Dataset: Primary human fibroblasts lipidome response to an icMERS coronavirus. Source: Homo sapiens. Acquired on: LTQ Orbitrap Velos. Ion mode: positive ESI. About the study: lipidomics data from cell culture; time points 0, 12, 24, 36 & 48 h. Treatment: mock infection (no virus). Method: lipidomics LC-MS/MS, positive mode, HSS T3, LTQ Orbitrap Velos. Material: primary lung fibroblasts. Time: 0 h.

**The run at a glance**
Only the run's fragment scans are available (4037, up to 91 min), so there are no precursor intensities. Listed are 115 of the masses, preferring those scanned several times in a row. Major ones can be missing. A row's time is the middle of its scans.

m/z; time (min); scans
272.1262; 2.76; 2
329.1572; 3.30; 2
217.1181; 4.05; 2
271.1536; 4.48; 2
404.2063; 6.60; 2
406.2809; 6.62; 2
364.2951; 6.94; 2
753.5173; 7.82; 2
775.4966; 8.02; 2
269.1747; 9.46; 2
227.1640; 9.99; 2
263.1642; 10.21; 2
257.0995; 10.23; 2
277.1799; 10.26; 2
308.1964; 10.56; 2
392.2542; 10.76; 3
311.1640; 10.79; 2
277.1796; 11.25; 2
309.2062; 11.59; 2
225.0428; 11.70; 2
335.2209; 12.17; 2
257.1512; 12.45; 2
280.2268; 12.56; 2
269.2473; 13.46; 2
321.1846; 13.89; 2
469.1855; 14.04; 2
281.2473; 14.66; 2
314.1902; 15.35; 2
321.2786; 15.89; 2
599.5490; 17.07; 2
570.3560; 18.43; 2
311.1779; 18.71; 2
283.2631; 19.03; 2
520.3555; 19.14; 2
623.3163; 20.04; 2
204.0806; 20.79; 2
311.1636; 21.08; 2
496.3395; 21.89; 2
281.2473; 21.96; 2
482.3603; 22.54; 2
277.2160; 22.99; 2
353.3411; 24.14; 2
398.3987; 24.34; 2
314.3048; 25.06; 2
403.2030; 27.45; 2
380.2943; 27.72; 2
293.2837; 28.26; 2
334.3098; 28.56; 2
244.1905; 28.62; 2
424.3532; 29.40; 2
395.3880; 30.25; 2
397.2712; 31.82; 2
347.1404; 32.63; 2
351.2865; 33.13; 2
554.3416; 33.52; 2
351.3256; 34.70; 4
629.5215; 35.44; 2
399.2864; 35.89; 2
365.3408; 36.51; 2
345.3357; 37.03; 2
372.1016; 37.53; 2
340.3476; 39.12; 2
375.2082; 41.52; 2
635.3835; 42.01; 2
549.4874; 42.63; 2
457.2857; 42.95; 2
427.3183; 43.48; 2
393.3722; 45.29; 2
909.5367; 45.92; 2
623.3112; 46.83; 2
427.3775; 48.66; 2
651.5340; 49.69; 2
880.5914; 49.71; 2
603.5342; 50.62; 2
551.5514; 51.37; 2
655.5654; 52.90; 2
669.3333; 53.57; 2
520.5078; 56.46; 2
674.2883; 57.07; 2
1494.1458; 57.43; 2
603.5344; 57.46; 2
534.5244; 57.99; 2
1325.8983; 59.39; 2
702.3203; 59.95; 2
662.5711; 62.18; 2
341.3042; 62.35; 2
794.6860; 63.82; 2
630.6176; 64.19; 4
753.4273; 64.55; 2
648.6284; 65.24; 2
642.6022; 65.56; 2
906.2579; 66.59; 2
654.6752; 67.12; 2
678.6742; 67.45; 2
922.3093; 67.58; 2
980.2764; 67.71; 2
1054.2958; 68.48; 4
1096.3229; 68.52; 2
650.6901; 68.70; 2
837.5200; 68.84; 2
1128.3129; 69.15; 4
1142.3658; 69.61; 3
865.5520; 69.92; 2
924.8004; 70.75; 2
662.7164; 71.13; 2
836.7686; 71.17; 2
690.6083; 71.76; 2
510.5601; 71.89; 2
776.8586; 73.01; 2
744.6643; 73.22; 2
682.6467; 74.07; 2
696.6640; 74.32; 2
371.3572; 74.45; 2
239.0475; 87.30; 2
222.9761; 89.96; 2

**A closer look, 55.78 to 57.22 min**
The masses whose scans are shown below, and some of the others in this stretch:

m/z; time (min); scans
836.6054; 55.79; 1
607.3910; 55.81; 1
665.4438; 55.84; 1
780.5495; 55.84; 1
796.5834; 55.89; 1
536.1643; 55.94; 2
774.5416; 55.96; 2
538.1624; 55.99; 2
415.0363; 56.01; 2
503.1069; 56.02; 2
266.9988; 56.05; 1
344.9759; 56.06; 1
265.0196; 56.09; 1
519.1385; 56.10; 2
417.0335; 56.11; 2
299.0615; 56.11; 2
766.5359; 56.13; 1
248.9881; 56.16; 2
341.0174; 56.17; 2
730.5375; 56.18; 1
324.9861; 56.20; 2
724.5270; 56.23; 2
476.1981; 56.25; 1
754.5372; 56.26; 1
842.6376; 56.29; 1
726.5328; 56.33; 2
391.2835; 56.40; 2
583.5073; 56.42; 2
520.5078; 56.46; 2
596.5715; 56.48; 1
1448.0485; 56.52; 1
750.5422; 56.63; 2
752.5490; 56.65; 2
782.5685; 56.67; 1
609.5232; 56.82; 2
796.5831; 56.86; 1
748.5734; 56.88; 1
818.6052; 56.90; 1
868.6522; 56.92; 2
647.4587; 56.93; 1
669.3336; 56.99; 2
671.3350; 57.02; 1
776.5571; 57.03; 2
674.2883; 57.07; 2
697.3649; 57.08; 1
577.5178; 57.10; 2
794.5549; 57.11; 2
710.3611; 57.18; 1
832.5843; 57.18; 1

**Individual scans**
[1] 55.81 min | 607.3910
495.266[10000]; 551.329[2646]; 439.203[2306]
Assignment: Ion C38H56O4P+, likely [M+H]+ of C38H55O4P; structure open. Estimated probability 0.88. Class: Organic phosphoric acids and derivatives.
Ranked candidates for C38H55O4P [M+H]+:
  CC(C)(C)c1ccc(OP(=O)(Oc2ccc(C(C)(C)C)cc2C(C)(C)C)Oc2ccc(C(C)(C)C)cc2C(C)(C)C)cc1 (in silico) (0.16)
  (2-tert-butylphenyl) bis(2,4-ditert-butylphenyl) phosphate, CC(C)(C)c1ccc(OP(=O)(Oc2ccccc2C(C)(C)C)Oc2ccc(C(C)(C)C)cc2C(C)(C)C)c(C(C)(C)C)c1 (0.04)
  other (0.80)
Assigned peaks:
  439.203 C26H32O4P+
  495.266 C30H40O4P+
  551.329 C34H48O4P+ (C4H8 lost)

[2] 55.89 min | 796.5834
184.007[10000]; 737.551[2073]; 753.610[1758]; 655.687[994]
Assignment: Tentative composition C45H83NO8P+. Estimated probability 0.66.

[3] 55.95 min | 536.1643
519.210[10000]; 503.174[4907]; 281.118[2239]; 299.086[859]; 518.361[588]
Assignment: Reads as siloxane background ion. A better scan would help confirm this. Estimated probability 0.93.

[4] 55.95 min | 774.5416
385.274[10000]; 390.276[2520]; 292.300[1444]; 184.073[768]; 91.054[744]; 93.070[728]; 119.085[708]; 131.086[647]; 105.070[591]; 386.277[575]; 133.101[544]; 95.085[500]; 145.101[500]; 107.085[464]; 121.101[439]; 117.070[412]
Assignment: [M+H]+ of PE O-40:8, C45H76NO7P; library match, given at the level the spectrum supports.
Assigned peaks:
  91.054 C7H7+
  93.070 C7H9+
  95.085 C7H11+
  105.070 C8H9+
  107.085 C8H11+
  117.070 C9H9+
  119.085 C9H11+
  121.101 C9H13+
  131.086 C10H11+
  133.101 C10H13+
  145.101 C11H13+
  184.073 C5H15NO4P+
  292.300 C20H38N+
  385.274 C25H37O3+
  390.276 C20H41NO4P+

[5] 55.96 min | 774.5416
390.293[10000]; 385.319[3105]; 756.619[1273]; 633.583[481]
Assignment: The ion is C45H77NO7P+. A better scan would help confirm this. Estimated probability 0.96.

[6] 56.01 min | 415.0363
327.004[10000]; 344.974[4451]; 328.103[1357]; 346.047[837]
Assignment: Reads as inorganic or metal-containing ion. A better scan would help confirm this. Estimated probability 0.78.

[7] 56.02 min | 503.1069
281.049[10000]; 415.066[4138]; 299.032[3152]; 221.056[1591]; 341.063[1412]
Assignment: Reads as siloxane background ion. A better scan would help confirm this. Estimated probability 0.93.

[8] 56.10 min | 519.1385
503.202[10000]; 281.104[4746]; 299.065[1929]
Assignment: Reads as siloxane background ion. A better scan would help confirm this. Estimated probability 0.93.

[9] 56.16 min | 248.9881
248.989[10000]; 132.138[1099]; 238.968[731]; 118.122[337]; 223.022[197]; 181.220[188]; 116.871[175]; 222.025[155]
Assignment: No formula scored well. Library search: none.

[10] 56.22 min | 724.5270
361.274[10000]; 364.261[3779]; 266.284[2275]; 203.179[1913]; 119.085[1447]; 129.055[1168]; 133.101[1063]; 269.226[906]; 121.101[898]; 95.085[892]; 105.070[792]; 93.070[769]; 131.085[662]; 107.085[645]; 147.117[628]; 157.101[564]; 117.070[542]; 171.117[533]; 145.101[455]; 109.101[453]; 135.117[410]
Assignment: The ion is C41H75NO7P+. Estimated probability 1.00.
Assigned peaks:
  93.070 C7H9+
  95.085 C7H11+
  105.070 C8H9+
  107.085 C8H11+
  109.101 C8H13+
  117.070 C9H9+
  119.085 C9H11+
  121.101 C9H13+
  129.055 C6H9O3+
  131.085 C10H11+
  133.101 C10H13+
  135.117 C10H15+
  145.101 C11H13+
  147.117 C11H15+
  157.101 C12H13+
  171.117 C13H15+
  203.179 C15H23+
  266.284 C18H36N+
  269.226 C20H29+
  361.274 C23H37O3+
  364.261 C18H39NO4P+

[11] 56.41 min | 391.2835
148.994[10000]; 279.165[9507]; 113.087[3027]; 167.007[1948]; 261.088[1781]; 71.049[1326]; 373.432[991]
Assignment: Ion C24H39O4+, likely [M+H]+ of C24H38O4; structure open. Much of the strong signal is not assigned to this ion.

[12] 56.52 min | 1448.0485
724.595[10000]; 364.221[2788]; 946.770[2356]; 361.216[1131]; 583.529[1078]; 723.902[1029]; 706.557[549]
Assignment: The ion is C82H149N2O14P2+. This ion alone may not settle the call. Much of the strong signal is not assigned to this ion.

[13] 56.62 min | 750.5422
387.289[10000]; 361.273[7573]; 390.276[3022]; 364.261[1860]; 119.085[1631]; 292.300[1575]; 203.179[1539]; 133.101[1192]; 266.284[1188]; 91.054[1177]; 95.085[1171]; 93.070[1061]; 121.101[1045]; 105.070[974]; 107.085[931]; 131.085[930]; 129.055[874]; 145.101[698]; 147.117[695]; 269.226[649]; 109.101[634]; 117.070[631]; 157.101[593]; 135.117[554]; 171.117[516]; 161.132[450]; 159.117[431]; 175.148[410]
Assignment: The ion is C43H77NO7P+. Estimated probability 1.00. Class: Glycerophospholipids.
Assigned peaks:
  91.054 C7H7+
  93.070 C7H9+
  95.085 C7H11+
  105.070 C8H9+
  107.085 C8H11+
  109.101 C8H13+
  117.070 C9H9+
  119.085 C9H11+
  121.101 C9H13+
  129.055 C6H9O3+
  131.085 C10H11+
  133.101 C10H13+
  135.117 C10H15+
  145.101 C11H13+
  147.117 C11H15+
  157.101 C12H13+
  159.117 C12H15+
  161.132 C12H17+
  171.117 C13H15+
  175.148 C13H19+
  203.179 C15H23+
  266.284 C18H36N+
  269.226 C20H29+
  292.300 C20H38N+
  361.273 C23H37O3+
  364.261 C18H39NO4P+
  387.289 C25H39O3+
  390.276 C20H41NO4P+

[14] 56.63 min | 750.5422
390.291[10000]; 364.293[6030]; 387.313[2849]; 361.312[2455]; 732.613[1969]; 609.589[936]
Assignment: The ion is C43H77NO7P+. Estimated probability 0.98. Class: Glycerophospholipids. A better scan would help confirm this.
Assigned peaks:
  387.313 C25H41NO2+•

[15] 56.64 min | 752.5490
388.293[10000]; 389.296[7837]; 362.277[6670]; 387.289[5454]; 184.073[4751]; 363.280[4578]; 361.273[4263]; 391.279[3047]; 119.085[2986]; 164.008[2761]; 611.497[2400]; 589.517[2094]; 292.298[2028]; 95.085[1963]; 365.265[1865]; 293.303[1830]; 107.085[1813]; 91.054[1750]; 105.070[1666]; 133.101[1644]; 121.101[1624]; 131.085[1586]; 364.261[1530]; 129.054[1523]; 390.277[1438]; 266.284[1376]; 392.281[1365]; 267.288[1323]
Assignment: Tentative composition C43H77NO7P+. What was isolated is the M+2 isotope of that ion. Estimated probability 0.84.

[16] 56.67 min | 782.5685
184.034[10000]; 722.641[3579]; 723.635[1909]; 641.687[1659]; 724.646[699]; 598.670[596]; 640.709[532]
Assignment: The ion is C44H81NO8P+.

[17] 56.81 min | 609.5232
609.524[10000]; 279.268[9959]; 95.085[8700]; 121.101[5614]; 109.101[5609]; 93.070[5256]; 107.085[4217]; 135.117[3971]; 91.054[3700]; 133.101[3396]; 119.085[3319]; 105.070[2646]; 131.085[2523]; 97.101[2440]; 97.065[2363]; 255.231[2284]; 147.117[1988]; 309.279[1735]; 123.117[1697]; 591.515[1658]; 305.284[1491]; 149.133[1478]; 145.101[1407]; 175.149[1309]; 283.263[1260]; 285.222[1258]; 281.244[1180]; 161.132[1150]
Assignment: Tentative composition C41H69O3+. This ion alone may not settle the call. Estimated probability 0.68.
Assigned peaks:
  91.054 C7H7+
  93.070 C7H9+
  95.085 C7H11+
  97.065 C6H9O+
  97.101 C7H13+
  105.070 C8H9+
  107.085 C8H11+
  109.101 C8H13+
  119.085 C9H11+
  121.101 C9H13+
  123.117 C9H15+
  131.085 C10H11+
  133.101 C10H13+
  135.117 C10H15+
  145.101 C11H13+
  147.117 C11H15+
  149.133 C11H17+
  161.132 C12H17+
  175.149 C13H19+
  255.231 C16H31O2+
  279.268 C19H35O+
  283.263 C18H35O2+
  285.222 C20H29O+
  305.284 C21H37O+
  309.279 C20H37O2+
  591.515 C41H67O2+ (H2O lost)
  609.524 C41H69O3+ precursor

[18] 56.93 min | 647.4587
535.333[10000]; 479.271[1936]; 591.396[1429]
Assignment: Likely Irgafos 168, CC(C)(C)c1ccc(OP(Oc2ccc(C(C)(C)C)cc2C(C)(C)C)Oc2ccc(C(C)(C)C)cc2C(C)(C)C)c(C(C)(C)C)c1 or a close isomer (C42H63O3P, [M+H]+). Estimated probability 0.72. Class: Benzene and substituted derivatives.
Ranked candidates for C42H63O3P [M+H]+:
  Irgafos 168, CC(C)(C)c1ccc(OP(Oc2ccc(C(C)(C)C)cc2C(C)(C)C)Oc2ccc(C(C)(C)C)cc2C(C)(C)C)c(C(C)(C)C)c1 (0.41)
  other (0.59)
Assigned peaks:
  479.271 C30H40O3P+
  535.333 C34H48O3P+
  591.396 C38H56O3P+ (C4H8 lost)

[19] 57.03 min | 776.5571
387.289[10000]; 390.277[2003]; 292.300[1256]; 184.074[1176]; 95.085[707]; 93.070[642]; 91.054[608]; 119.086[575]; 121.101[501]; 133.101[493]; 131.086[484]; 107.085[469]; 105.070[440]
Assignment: The ion is C45H79NO7P+. Estimated probability 1.00.
Assigned peaks:
  91.054 C7H7+
  93.070 C7H9+
  95.085 C7H11+
  105.070 C8H9+
  107.085 C8H11+
  119.086 C9H11+
  121.101 C9H13+
  131.086 C10H11+
  133.101 C10H13+
  184.074 C5H15NO4P+
  292.300 C20H38N+
  387.289 C25H39O3+
  390.277 C20H41NO4P+

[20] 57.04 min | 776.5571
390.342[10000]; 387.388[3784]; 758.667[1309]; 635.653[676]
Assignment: The ion is C45H79NO7P+. Estimated probability 0.98. Class: Glycerophospholipids. A better scan would help confirm this.

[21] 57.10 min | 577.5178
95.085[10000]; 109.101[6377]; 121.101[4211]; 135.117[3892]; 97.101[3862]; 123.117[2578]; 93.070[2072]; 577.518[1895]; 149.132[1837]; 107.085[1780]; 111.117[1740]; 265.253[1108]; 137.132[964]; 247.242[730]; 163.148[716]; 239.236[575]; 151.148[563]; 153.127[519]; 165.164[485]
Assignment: The ion is C37H69O4+. Estimated probability 1.00.
Assigned peaks:
  93.070 C7H9+
  95.085 C7H11+
  97.101 C7H13+
  107.085 C8H11+
  109.101 C8H13+
  111.117 C8H15+
  121.101 C9H13+
  123.117 C9H15+
  135.117 C10H15+
  137.132 C10H17+
  149.132 C11H17+
  151.148 C11H19+
  153.127 C10H17O+
  163.148 C12H19+
  165.164 C12H21+
  239.236 C16H31O+
  247.242 C18H31+
  265.253 C18H33O+
  577.518 C37H69O4+ precursor

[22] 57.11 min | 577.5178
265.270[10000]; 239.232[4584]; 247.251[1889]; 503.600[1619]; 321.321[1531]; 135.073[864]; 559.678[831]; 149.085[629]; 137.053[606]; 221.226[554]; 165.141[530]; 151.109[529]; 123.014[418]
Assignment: The ion is C37H69O4+. A better scan would help confirm this.

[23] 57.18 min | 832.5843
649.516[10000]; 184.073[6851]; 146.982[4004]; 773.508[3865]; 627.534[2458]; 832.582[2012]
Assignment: Ion C46H84NNaO8P+, likely [M+Na]+ of C46H84NO8P; structure open. Estimated probability 0.96. Class: Glycerophospholipids.
Assigned peaks:
  146.982 C2H5NaO4P+
  773.508 C43H75NaO8P+ (C3H9N lost)
  832.582 C46H84NNaO8P+ precursor

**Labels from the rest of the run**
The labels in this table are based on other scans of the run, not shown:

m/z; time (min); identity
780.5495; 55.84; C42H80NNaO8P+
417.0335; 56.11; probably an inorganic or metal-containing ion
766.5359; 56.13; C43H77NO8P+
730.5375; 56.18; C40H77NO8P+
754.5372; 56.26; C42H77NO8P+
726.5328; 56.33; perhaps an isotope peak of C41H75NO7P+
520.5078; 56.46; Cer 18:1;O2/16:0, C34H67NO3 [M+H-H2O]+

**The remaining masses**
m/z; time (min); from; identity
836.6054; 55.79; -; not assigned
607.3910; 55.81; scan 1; probably C38H55O4P [M+H]+
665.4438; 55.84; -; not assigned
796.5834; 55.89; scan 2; tentatively C45H83NO8P+
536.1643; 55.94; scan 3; probably a siloxane background ion
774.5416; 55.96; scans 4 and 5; putatively PE O-40:8, C45H76NO7P [M+H]+
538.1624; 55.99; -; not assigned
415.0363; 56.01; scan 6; probably an inorganic or metal-containing ion
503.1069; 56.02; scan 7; probably a siloxane background ion
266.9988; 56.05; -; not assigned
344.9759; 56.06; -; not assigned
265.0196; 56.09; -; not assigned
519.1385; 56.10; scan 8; probably a siloxane background ion
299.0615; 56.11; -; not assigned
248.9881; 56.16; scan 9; not assigned
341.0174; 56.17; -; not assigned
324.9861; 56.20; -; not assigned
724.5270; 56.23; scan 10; C41H75NO7P+
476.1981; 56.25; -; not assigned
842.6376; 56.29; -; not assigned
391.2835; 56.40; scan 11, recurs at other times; probably C24H38O4 [M+H]+ (the spectrum may be mixed) (perhaps background, or a peak's tail)
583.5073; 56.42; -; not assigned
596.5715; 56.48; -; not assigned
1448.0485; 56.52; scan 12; probably C82H149N2O14P2+ (the spectrum may be mixed)
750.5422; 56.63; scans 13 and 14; C43H77NO7P+
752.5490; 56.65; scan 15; perhaps an isotope peak of C43H77NO7P+
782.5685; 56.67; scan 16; probably C44H81NO8P+
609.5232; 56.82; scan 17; tentatively C41H69O3+
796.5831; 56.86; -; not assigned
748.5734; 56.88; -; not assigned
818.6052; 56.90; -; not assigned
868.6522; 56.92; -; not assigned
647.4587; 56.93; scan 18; likely Irgafos 168 or an isomer, C42H63O3P [M+H]+, usually a lab contaminant
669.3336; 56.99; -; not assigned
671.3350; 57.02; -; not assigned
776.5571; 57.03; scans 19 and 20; C45H79NO7P+
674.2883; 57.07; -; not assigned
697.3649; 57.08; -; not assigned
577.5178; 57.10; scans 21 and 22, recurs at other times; C37H69O4+ (perhaps background, or a peak's tail)
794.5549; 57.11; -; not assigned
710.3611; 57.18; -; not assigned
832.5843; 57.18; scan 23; probably C46H84NO8P [M+Na]+